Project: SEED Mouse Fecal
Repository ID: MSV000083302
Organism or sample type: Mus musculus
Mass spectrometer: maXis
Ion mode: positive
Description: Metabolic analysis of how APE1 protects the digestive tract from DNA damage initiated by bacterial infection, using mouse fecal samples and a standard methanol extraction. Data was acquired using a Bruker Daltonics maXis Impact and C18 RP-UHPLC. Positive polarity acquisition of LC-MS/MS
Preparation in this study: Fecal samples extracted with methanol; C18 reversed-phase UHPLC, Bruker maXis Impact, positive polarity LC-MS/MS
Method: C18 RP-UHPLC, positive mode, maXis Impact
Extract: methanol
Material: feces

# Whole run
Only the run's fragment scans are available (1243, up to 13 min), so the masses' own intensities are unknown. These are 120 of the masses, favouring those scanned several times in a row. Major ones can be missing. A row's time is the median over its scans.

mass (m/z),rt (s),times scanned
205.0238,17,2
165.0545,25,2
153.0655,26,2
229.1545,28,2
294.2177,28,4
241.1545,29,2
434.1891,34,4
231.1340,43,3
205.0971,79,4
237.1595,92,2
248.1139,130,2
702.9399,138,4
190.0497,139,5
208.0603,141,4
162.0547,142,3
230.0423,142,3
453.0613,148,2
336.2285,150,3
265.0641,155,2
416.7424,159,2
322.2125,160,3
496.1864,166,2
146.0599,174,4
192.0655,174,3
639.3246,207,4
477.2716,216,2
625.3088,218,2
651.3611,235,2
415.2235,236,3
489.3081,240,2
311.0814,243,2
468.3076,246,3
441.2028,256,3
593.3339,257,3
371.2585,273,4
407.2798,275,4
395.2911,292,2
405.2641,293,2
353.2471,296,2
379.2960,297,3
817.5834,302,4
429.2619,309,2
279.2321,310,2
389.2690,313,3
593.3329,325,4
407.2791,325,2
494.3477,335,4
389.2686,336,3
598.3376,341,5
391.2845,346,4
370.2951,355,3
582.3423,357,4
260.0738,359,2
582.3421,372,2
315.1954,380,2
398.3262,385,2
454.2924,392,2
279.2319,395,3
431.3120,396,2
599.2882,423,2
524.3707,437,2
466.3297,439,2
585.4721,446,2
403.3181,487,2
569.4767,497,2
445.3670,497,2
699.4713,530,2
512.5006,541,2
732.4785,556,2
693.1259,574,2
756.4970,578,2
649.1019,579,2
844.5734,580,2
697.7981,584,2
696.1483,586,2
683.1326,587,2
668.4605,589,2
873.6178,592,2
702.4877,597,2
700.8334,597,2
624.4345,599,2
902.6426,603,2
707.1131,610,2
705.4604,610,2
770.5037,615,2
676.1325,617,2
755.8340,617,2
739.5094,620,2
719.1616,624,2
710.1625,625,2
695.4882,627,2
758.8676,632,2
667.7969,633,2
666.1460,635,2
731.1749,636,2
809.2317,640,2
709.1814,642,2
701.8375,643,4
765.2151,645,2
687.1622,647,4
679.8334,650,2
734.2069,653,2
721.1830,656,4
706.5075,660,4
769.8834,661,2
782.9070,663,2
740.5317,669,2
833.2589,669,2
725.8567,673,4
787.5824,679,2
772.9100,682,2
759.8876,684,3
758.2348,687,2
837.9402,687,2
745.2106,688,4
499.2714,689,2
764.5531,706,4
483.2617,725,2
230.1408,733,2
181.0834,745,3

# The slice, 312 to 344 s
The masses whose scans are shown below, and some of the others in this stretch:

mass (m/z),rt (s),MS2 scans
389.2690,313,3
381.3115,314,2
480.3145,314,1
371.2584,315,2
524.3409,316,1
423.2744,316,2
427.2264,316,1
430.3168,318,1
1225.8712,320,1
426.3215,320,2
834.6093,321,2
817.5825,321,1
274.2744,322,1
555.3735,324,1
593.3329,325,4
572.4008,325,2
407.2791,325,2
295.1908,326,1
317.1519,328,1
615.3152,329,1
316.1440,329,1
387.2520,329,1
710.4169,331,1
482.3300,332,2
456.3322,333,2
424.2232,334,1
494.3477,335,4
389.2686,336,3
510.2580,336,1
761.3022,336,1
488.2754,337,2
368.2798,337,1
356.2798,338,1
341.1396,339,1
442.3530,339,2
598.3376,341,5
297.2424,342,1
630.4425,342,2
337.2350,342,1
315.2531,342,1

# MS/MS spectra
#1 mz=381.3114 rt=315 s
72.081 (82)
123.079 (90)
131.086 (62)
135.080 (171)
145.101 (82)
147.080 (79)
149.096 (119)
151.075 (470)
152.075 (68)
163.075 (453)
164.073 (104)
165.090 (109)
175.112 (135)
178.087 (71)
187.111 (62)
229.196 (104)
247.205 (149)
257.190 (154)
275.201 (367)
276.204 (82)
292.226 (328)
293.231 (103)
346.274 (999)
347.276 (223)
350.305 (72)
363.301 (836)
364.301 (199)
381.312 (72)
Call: Best ion formula, uncertain: C22H41N2O3+. Estimated probability 0.55.
Fragment ions: m/z 381.312 precursor; m/z 363.301 C22H39N2O2+; m/z 346.274 C22H36NO2+; m/z 292.226 C18H30NO2+; m/z 247.205 C17H27O+; m/z 187.111 C13H15O+; m/z 175.112 C12H15O+; m/z 165.090 C10H13O2+; m/z 163.075 C10H11O2+; m/z 151.075 C9H11O2+; m/z 149.096 C10H13O+; m/z 147.080 C10H11O+; m/z 145.101 C11H13+; m/z 135.080 C9H11O+; m/z 131.086 C10H11+; m/z 72.081 C4H10N+

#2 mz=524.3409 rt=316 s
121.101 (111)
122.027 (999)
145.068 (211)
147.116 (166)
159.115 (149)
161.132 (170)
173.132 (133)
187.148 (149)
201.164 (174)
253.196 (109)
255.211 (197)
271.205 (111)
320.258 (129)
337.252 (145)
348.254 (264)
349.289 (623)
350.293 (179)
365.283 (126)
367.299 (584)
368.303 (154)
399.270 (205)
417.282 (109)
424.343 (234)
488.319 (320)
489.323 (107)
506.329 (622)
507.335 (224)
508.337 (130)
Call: Likely formula C29H49NO5S ([M+H]+, ion C29H50NO5S+). Estimated probability 0.80. Likely class: Steroids and steroid derivatives.
Fragment ions: m/z 506.329 C29H48NO4S+; m/z 488.319 C29H46NO3S+; m/z 424.343 C25H46NO4+; m/z 417.282 C26H41O2S+; m/z 399.270 C26H39OS+; m/z 367.299 C26H39O+; m/z 365.283 C26H37O+; m/z 349.289 C26H37+; m/z 348.254 C21H34NO3+; m/z 320.258 C20H34NO2+; m/z 271.205 C19H27O+; m/z 255.211 C19H27+; m/z 253.196 C19H25+; m/z 201.164 C15H21+; m/z 187.148 C14H19+; m/z 173.132 C13H17+; m/z 161.132 C12H17+; m/z 147.116 C11H15+; m/z 145.068 C7H13OS+; m/z 122.027 C3H8NO2S+; m/z 121.101 C9H13+

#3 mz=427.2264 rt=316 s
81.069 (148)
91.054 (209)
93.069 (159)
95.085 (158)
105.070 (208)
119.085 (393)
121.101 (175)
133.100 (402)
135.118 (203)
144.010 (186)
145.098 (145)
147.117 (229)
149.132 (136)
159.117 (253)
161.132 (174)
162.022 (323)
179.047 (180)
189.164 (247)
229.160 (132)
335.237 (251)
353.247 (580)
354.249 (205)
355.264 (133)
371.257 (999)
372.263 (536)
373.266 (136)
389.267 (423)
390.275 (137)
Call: Low-mass fragments fit 161.132 C12H17+, 159.117 C12H15+, 149.132 C11H17+, 147.117 C11H15+, 133.100 C10H13+, 121.101 C9H13+, 119.085 C9H11+, 105.070 C8H9+, 95.085 C7H11+, 93.069 C7H9+, 91.054 C7H7+, 81.069 C6H9+. No confident formula. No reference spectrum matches.

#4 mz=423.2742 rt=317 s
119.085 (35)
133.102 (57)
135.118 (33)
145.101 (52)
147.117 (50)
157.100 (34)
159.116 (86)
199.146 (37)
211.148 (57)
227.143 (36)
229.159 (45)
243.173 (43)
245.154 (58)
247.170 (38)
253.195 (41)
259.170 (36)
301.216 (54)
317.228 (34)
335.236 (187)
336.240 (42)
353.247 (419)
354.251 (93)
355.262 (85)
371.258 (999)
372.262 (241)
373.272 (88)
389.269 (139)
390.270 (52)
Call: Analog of 2b-Hydroxycholate (CC(CCC(=O)O)C1CCC2C3C(O)CC4CC(O)C(O)CC4(C)C3CC(O)C12C); mass difference -2.0157, -H2. Ion C24H39O6+, neutral C24H38O6. Likely change: two fewer hydrogens (one more ring or double bond). The formula is firmer than the structure.
Fragment ions: m/z 301.216 C20H29O2+; m/z 259.170 C17H23O2+; m/z 247.170 C16H23O2+; m/z 245.154 C16H21O2+; m/z 243.173 C17H23O+; m/z 229.159 C16H21O+; m/z 227.143 C16H19O+; m/z 211.148 C16H19+; m/z 159.116 C12H15+; m/z 157.100 C12H13+; m/z 145.101 C11H13+; m/z 133.102 C10H13+; m/z 119.085 C9H11+

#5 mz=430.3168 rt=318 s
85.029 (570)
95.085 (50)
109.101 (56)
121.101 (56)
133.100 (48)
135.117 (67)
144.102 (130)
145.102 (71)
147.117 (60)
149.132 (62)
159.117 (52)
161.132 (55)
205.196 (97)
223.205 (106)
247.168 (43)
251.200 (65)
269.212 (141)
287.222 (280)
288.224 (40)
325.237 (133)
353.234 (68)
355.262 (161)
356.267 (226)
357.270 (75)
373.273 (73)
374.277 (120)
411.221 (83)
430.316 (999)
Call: [M+H]+ of CAR 16:1;O2, C23H43NO6 (rule-based lipid annotation).
Fragment ions: m/z 430.316 precursor; m/z 325.237 C19H33O4+; m/z 287.222 C16H31O4+; m/z 269.212 C16H29O3+; m/z 251.200 C16H27O2+; m/z 223.205 C15H27O+; m/z 205.196 C15H25+; m/z 161.132 C12H17+; m/z 159.117 C12H15+; m/z 149.132 C11H17+; m/z 147.117 C11H15+; m/z 145.102 C11H13+; m/z 144.102 C7H14NO2+; m/z 135.117 C10H15+; m/z 133.100 C10H13+; m/z 121.101 C9H13+; m/z 109.101 C8H13+; m/z 95.085 C7H11+; m/z 85.029 C4H5O2+

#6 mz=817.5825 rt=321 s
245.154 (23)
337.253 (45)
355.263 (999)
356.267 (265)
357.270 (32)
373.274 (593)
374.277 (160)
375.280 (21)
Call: Ion formula C48H81O10+; adduct and structure open. Estimated probability 1.00. Likely class: Steroids and steroid derivatives.
Fragment ions: m/z 373.274 C24H37O3+; m/z 355.263 C24H35O2+; m/z 337.253 C24H33O+

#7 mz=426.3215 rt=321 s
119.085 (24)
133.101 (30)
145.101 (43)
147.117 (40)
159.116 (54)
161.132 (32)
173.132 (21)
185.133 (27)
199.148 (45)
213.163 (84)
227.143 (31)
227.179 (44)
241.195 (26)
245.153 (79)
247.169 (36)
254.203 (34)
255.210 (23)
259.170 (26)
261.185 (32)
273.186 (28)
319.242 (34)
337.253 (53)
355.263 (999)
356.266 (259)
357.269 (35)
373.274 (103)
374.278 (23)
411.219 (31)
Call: Level 3: C24H40O5 | [M+NH4]+ | cholic acid or isomer | CC(CCC(=O)O)C1CCC2C3C(O)CC4CC(O)CCC4(C)C3CC(O)C12C. (Steroids and steroid derivatives).
Fragment ions: m/z 373.274 C24H37O3+; m/z 355.263 C24H35O2+; m/z 337.253 C24H33O+; m/z 227.179 C17H23+; m/z 227.143 C16H19O+; m/z 213.163 C16H21+; m/z 199.148 C15H19+; m/z 185.133 C14H17+; m/z 173.132 C13H17+; m/z 161.132 C12H17+; m/z 159.116 C12H15+; m/z 147.117 C11H15+; m/z 145.101 C11H13+; m/z 133.101 C10H13+; m/z 119.085 C9H11+

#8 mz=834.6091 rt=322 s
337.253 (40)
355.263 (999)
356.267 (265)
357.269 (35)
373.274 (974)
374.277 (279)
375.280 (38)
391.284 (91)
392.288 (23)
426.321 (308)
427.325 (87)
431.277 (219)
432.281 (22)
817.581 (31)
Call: Appears at about the same time as scan 7, and together they fit one molecule, C24H40O5, as [M+NH4]+ there and [2M+NH4]+ here. That would make the ion C48H84NO10+.
Fragment ions: m/z 431.277 C26H39O5+; m/z 426.321 C24H44NO5+; m/z 391.284 C24H39O4+; m/z 373.274 C24H37O3+; m/z 355.263 C24H35O2+

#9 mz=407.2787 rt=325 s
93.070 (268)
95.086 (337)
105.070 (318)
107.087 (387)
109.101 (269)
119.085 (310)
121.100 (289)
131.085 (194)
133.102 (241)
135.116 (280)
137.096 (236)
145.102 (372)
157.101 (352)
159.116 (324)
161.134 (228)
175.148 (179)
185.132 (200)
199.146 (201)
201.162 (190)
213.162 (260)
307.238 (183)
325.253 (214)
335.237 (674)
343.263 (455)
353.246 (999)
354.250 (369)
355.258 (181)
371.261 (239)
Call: Best ion formula, uncertain: C24H39O5+. Estimated probability 0.85. Likely class: Steroids and steroid derivatives.
Fragment ions: m/z 353.246 C24H33O2+; m/z 343.263 C23H35O2+; m/z 335.237 C24H31O+; m/z 325.253 C23H33O+; m/z 185.132 C14H17+; m/z 175.148 C13H19+; m/z 159.116 C12H15+; m/z 157.101 C12H13+; m/z 145.102 C11H13+; m/z 137.096 C9H13O+; m/z 135.116 C10H15+; m/z 131.085 C10H11+; m/z 119.085 C9H11+; m/z 109.101 C8H13+; m/z 105.070 C8H9+; m/z 95.086 C7H11+; m/z 93.070 C7H9+

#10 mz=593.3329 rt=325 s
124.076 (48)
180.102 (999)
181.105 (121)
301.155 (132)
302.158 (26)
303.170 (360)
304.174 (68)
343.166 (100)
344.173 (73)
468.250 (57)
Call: Likely formula C33H44N4O6 ([M+H]+, ion C33H45N4O6+). Estimated probability 0.98. Likely class: Tetrapyrroles and derivatives.
Candidates for C33H44N4O6 [M+H]+, with the chance of each: Urobilinogen, CCC1=C(C)C(Cc2[nH]c(Cc3[nH]c(CC4NC(=O)C(C)=C4CC)c(C)c3CCC(=O)O)c(CCC(=O)O)c2C)NC1=O, p=0.47; CCC1=C(C)C(Cc2[nH]c(Cc3[nH]c(CC4NC(=O)C(CC)=C4C)c(C)c3CCC(=O)O)c(CCC(=O)O)c2C)NC1=O, p=0.14; not listed, p=0.39
Fragment ions: m/z 468.250 C26H34N3O5+; m/z 343.166 C19H23N2O4+; m/z 303.170 C17H23N2O3+; m/z 301.155 C17H21N2O3+; m/z 180.102 C10H14NO2+; m/z 124.076 C7H10NO+

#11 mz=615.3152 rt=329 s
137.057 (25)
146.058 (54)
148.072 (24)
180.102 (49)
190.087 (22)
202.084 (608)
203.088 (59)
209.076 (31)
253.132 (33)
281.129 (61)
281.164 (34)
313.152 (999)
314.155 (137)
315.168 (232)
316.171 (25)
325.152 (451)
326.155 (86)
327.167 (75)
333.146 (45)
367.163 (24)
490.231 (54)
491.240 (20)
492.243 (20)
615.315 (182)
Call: Comes out with scan 10, and the two masses fit one molecule, C33H44N4O6, as [M+H]+ there and [M+Na]+ here. [M+Na]+ of C33H44N4O6; best candidate, uncertain: Urobilinogen, CCC1=C(C)C(Cc2[nH]c(Cc3[nH]c(CC4NC(=O)C(C)=C4CC)c(C)c3CCC(=O)O)c(CCC(=O)O)c2C)NC1=O. Estimated probability 0.56.
Candidates for C33H44N4O6 [M+Na]+, with the chance of each: Urobilinogen, CCC1=C(C)C(Cc2[nH]c(Cc3[nH]c(CC4NC(=O)C(C)=C4CC)c(C)c3CCC(=O)O)c(CCC(=O)O)c2C)NC1=O, p=0.56; CCC1=C(C)C(Cc2[nH]c(Cc3[nH]c(CC4NC(=O)C(CC)=C4C)c(C)c3CCC(=O)O)c(CCC(=O)O)c2C)NC1=O, p=0.16; not listed, p=0.28
Fragment ions: m/z 615.315 precursor; m/z 333.146 C20H22NaO3+; m/z 325.152 C17H22N2NaO3+; m/z 315.168 C16H24N2NaO3+; m/z 313.152 C16H22N2NaO3+; m/z 202.084 C10H13NNaO2+; m/z 180.102 C10H14NO2+

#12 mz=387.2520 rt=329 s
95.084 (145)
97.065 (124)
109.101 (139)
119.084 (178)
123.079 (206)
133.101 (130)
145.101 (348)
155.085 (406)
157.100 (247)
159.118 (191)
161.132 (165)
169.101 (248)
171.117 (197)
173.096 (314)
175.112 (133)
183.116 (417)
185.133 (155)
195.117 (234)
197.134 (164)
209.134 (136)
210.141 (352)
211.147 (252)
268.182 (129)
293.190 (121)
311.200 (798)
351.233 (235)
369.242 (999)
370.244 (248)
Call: Ion formula C24H35O4+; adduct and structure open. Estimated probability 1.00. Likely class: Steroids and steroid derivatives.
Candidates, with the chance of each: 12alpha-hydroxy-3-oxochola-4,6-dien-24-oate, CC(CCC(=O)O)C1CCC2C3C=CC4=CC(=O)CCC4(C)C3CC(O)C12C as [M+H]+, p=0.30; 7alpha,12alpha-dihydroxy-3-oxochol-4-en-24-oate, CC(CCC(=O)O)C1CCC2C3C(O)CC4=CC(=O)CCC4(C)C3CC(O)C12C as [M+H-H2O]+, p=0.05; not listed, p=0.65
Fragment ions: m/z 369.242 C24H33O3+; m/z 351.233 C24H31O2+; m/z 311.200 C21H27O2+; m/z 293.190 C21H25O+; m/z 268.182 C19H24O+•; m/z 211.147 C16H19+; m/z 210.141 C16H18+•; m/z 195.117 C15H15+; m/z 185.133 C14H17+; m/z 183.116 C14H15+; m/z 175.112 C12H15O+; m/z 173.096 C12H13O+; m/z 171.117 C13H15+; m/z 169.101 C13H13+; m/z 161.132 C12H17+; m/z 157.100 C12H13+; m/z 155.085 C12H11+; m/z 145.101 C11H13+; m/z 133.101 C10H13+; m/z 123.079 C8H11O+; m/z 109.101 C8H13+; m/z 97.065 C6H9O+

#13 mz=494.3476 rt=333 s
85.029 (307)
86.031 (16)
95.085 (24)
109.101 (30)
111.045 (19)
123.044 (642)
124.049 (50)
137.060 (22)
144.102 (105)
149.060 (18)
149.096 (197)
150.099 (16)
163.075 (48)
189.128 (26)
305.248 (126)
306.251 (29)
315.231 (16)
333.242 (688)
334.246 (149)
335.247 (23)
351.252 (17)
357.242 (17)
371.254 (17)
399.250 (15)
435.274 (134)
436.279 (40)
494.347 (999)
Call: CAR 21:4;O2, C28H47NO6, [M+H]+; acylcarnitine by its class-specific fragments. The places of the oxygens and of any double bond are not determined.
Fragment ions: m/z 494.347 precursor; m/z 435.274 C25H39O6+; m/z 333.242 C21H33O3+; m/z 305.248 C20H33O2+; m/z 163.075 C10H11O2+; m/z 149.096 C10H13O+; m/z 144.102 C7H14NO2+; m/z 123.044 C7H7O2+; m/z 109.101 C8H13+; m/z 85.029 C4H5O2+

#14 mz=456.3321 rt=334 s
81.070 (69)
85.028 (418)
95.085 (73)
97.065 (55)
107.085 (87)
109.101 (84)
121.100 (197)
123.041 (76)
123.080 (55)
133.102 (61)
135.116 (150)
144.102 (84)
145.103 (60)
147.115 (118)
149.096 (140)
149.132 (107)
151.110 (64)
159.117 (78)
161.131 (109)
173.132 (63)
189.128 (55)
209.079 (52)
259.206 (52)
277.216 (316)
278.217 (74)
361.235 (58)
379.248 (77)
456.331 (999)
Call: CAR 18:2;O2, C25H45NO6, [M+H]+; acylcarnitine by its class-specific fragments.
Fragment ions: m/z 456.331 precursor; m/z 379.248 C22H35O5+; m/z 361.235 C22H33O4+; m/z 277.216 C18H29O2+; m/z 189.128 C13H17O+; m/z 173.132 C13H17+; m/z 159.117 C12H15+; m/z 149.132 C11H17+; m/z 149.096 C10H13O+; m/z 144.102 C7H14NO2+; m/z 135.116 C10H15+; m/z 123.080 C8H11O+; m/z 121.100 C9H13+; m/z 109.101 C8H13+; m/z 107.085 C8H11+; m/z 97.065 C6H9O+; m/z 95.085 C7H11+; m/z 85.028 C4H5O2+; m/z 81.070 C6H9+

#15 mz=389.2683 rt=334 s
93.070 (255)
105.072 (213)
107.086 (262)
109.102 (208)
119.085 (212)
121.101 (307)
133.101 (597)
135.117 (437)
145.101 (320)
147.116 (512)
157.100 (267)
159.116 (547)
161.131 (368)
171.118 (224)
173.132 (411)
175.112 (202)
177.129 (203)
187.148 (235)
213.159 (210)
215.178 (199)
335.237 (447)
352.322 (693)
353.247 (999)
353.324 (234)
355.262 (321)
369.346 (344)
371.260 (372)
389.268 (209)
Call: Ion formula C24H37O4+; adduct and structure open. Estimated probability 0.99. Likely class: Steroids and steroid derivatives.
Fragment ions: m/z 389.268 precursor; m/z 353.247 C24H33O2+; m/z 335.237 C24H31O+; m/z 187.148 C14H19+; m/z 175.112 C12H15O+; m/z 173.132 C13H17+; m/z 159.116 C12H15+; m/z 147.116 C11H15+; m/z 145.101 C11H13+; m/z 135.117 C10H15+; m/z 133.101 C10H13+; m/z 121.101 C9H13+; m/z 119.085 C9H11+; m/z 109.102 C8H13+; m/z 107.086 C8H11+; m/z 93.070 C7H9+

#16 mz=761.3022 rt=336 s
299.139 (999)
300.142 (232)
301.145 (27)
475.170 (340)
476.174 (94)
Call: Tentatively Bilirubin glucuronide, C=CC1=C(C)C(=Cc2[nH]c(Cc3[nH]c(C=C4NC(=O)C(C)=C4C=C)c(C)c3CCC(=O)O)c(CCC(=O)OC3OC(C(=O)O)C(O)C(O)C3O)c2C)NC1=O or a related isomer (C39H44N4O12, [M+H]+). Estimated probability 0.52. Likely class: Tetrapyrroles and derivatives.
Candidates for C39H44N4O12 [M+H]+, with the chance of each: Bilirubin glucuronide, C=CC1=C(C)C(=Cc2[nH]c(Cc3[nH]c(C=C4NC(=O)C(C)=C4C=C)c(C)c3CCC(=O)O)c(CCC(=O)OC3OC(C(=O)O)C(O)C(O)C3O)c2C)NC1=O, p=0.23; mono(glucosyluronic acid)bilirubin, C=CC1=C(C)C(=Cc2[nH]c(Cc3[nH]c(C=C4NC(=O)C(C)=C4C=C)c(C)c3CCC(=O)OC3OC(C(=O)O)C(O)C(O)C3O)c(CCC(=O)O)c2C)NC1=O, p=0.21; C=CC1=C(C)C(=Cc2[nH]c(Cc3[nH]c(C=C4NC(=O)C(C)=C4C=C)c(C)c3CCC(=O)O)c(CCC(=O)OC3C(O)C(O)OC(C(=O)O)C3O)c2C)NC1=O, p=0.03; C=CC1=C(C)C(=Cc2[nH]c(Cc3[nH]c(C=C4NC(=O)C(C)=C4C=C)c(C)c3CCC(=O)O)c(CCC(=O)OC3C(O)OC(C(=O)O)C(O)C3O)c2C)NC1=O, p=0.03; not listed, p=0.50
Fragment ions: m/z 475.170 C23H27N2O9+; m/z 299.139 C17H19N2O3+

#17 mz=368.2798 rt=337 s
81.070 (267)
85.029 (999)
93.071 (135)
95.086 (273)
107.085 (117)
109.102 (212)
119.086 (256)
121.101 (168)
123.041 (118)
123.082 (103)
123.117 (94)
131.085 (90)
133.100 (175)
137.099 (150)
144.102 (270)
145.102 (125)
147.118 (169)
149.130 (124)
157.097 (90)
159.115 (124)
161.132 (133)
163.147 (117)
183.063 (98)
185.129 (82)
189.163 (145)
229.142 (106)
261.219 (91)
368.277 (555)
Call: Ion formula C21H38NO4+; adduct and structure open. Estimated probability 1.00. Likely class: Fatty Acyls.
Fragment ions: m/z 368.277 precursor; m/z 229.142 C12H21O4+; m/z 189.163 C14H21+; m/z 163.147 C12H19+; m/z 161.132 C12H17+; m/z 144.102 C7H14NO2+; m/z 131.085 C10H11+; m/z 123.117 C9H15+; m/z 121.101 C9H13+; m/z 119.086 C9H11+; m/z 107.085 C8H11+; m/z 95.086 C7H11+; m/z 93.071 C7H9+; m/z 85.029 C4H5O2+; m/z 81.070 C6H9+

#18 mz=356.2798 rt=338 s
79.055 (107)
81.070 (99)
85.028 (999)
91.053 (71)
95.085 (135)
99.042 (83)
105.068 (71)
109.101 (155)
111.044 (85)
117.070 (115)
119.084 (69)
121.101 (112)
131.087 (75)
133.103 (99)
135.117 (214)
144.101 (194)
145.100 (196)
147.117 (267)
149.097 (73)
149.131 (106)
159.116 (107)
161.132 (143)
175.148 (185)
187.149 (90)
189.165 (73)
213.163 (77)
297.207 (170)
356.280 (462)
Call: CAR 13:1, C20H37NO4, [M+H]+; acylcarnitine by its class-specific fragments.
Fragment ions: m/z 356.280 precursor; m/z 187.149 C14H19+; m/z 175.148 C13H19+; m/z 161.132 C12H17+; m/z 159.116 C12H15+; m/z 147.117 C11H15+; m/z 145.100 C11H13+; m/z 144.101 C7H14NO2+; m/z 135.117 C10H15+; m/z 121.101 C9H13+; m/z 117.070 C9H9+; m/z 111.044 C6H7O2+; m/z 109.101 C8H13+; m/z 95.085 C7H11+; m/z 91.053 C7H7+; m/z 85.028 C4H5O2+; m/z 81.070 C6H9+

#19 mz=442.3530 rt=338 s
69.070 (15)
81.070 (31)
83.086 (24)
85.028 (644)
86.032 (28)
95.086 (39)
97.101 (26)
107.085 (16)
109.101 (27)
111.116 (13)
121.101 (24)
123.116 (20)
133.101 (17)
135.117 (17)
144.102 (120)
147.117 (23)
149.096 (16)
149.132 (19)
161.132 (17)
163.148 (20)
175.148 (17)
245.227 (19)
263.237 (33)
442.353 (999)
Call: Lipid: CAR 18:1;O (C25H47NO5, [M+H]+).
Fragment ions: m/z 442.353 precursor; m/z 263.237 C18H31O+; m/z 144.102 C7H14NO2+; m/z 109.101 C8H13+; m/z 97.101 C7H13+; m/z 95.086 C7H11+; m/z 85.028 C4H5O2+; m/z 81.070 C6H9+

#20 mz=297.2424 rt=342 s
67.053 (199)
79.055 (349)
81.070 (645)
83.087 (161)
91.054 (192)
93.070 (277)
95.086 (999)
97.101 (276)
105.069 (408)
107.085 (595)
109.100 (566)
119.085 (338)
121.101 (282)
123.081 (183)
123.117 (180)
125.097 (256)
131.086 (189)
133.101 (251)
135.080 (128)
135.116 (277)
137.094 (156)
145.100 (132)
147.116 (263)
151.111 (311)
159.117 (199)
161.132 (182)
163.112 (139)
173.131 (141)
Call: Ion formula C18H33O3+; adduct and structure open. Estimated probability 1.00.
Fragment ions: m/z 163.112 C11H15O+; m/z 161.132 C12H17+; m/z 159.117 C12H15+; m/z 151.111 C10H15O+; m/z 147.116 C11H15+; m/z 145.100 C11H13+; m/z 135.116 C10H15+; m/z 135.080 C9H11O+; m/z 133.101 C10H13+; m/z 131.086 C10H11+; m/z 125.097 C8H13O+; m/z 123.117 C9H15+; m/z 123.081 C8H11O+; m/z 121.101 C9H13+; m/z 119.085 C9H11+; m/z 109.100 C8H13+; m/z 107.085 C8H11+; m/z 105.069 C8H9+; m/z 97.101 C7H13+; m/z 95.086 C7H11+; m/z 93.070 C7H9+; m/z 91.054 C7H7+; m/z 81.070 C6H9+; m/z 79.055 C6H7+

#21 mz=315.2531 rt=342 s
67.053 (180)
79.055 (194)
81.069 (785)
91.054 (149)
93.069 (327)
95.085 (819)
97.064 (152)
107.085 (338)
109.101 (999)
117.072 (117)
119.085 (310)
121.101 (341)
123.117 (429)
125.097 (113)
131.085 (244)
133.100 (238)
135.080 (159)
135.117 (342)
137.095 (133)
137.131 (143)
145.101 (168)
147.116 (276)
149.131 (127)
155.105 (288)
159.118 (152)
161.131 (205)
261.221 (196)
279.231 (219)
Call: Likely formula C18H34O4 ([M+H]+, ion C18H35O4+). Estimated probability 0.84.
Candidates for C18H34O4 [M+H]+, with the chance of each: 18-hydroxy-(9,10)-epoxy-octadecanoate, O=C(O)CCCCCCCC1OC1CCCCCCCCO, p=0.11; not listed, p=0.89
Fragment ions: m/z 279.231 C18H31O2+; m/z 261.221 C18H29O+; m/z 147.116 C11H15+; m/z 145.101 C11H13+; m/z 135.117 C10H15+; m/z 135.080 C9H11O+; m/z 133.100 C10H13+; m/z 131.085 C10H11+; m/z 123.117 C9H15+; m/z 121.101 C9H13+; m/z 119.085 C9H11+; m/z 109.101 C8H13+; m/z 107.085 C8H11+; m/z 97.064 C6H9O+; m/z 95.085 C7H11+; m/z 93.069 C7H9+; m/z 91.054 C7H7+; m/z 81.069 C6H9+; m/z 79.055 C6H7+

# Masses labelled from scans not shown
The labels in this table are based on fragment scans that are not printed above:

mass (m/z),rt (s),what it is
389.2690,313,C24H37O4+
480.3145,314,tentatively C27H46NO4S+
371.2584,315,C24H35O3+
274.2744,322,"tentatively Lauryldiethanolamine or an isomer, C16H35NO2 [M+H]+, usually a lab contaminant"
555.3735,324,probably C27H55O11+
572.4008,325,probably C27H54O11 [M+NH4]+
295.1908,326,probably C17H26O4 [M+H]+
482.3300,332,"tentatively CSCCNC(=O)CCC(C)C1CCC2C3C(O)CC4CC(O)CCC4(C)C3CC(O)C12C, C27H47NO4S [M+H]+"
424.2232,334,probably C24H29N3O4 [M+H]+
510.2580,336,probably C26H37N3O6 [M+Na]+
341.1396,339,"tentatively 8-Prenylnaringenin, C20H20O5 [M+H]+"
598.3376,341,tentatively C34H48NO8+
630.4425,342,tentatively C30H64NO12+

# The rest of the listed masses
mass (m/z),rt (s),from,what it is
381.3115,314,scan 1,tentatively C22H41N2O3+
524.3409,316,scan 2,probably C29H49NO5S [M+H]+
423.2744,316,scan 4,C24H39O6+
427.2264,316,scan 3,unknown
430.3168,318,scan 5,"CAR 16:1;O2, C23H43NO6 [M+H]+"
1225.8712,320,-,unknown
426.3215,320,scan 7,"tentatively cholic acid or an isomer, C24H40O5 [M+NH4]+"
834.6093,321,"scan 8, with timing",probably [2M+NH4]+ of the molecule that gives 426.3215 (tentatively cholic acid or an isomer)
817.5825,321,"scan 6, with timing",probably [2M+H]+ of the molecule that gives 426.3215 (tentatively cholic acid or an isomer)
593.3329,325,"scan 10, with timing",probably [M+H]+ of the molecule that gives 615.3152 (tentatively Urobilinogen)
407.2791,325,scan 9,tentatively C24H39O5+
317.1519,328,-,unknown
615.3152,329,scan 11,"tentatively Urobilinogen, C33H44N4O6 [M+Na]+"
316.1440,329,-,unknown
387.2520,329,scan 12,C24H35O4+
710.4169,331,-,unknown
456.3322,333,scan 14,"CAR 18:2;O2, C25H45NO6 [M+H]+"
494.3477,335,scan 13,"CAR 21:4;O2, C28H47NO6 [M+H]+"
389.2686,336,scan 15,C24H37O4+
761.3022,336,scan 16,"tentatively Bilirubin glucuronide or an isomer, C39H44N4O12 [M+H]+"
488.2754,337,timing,probably [M+H]+ of the molecule that gives 510.2580 (C26H37N3O6)
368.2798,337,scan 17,C21H38NO4+
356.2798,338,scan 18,"CAR 13:1, C20H37NO4 [M+H]+"
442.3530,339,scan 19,"CAR 18:1;O, C25H47NO5 [M+H]+"
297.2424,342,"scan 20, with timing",probably [M+H-H2O]+ of the molecule that gives 315.2531 (C18H34O4)
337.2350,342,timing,probably [M+Na]+ of the molecule that gives 315.2531 (C18H34O4)
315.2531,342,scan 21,probably C18H34O4 [M+H]+

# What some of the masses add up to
- At 320 s, 3 masses probably come from one molecule, tentatively cholic acid or an isomer (C24H40O5): 426.3215 [M+NH4]+, 817.5825 [2M+H]+ and 834.6093 [2M+NH4]+.
- At 329 s, 2 masses probably come from one molecule, tentatively Urobilinogen (C33H44N4O6): 615.3152 [M+Na]+ and 593.3329 [M+H]+.
- At 336 s, 2 masses probably come from one molecule, C26H37N3O6: 510.2580 [M+Na]+ and 488.2754 [M+H]+.
- At 342 s, 3 masses probably come from one molecule, C18H34O4: 315.2531 [M+H]+, 337.2350 [M+Na]+ and 297.2424 [M+H-H2O]+.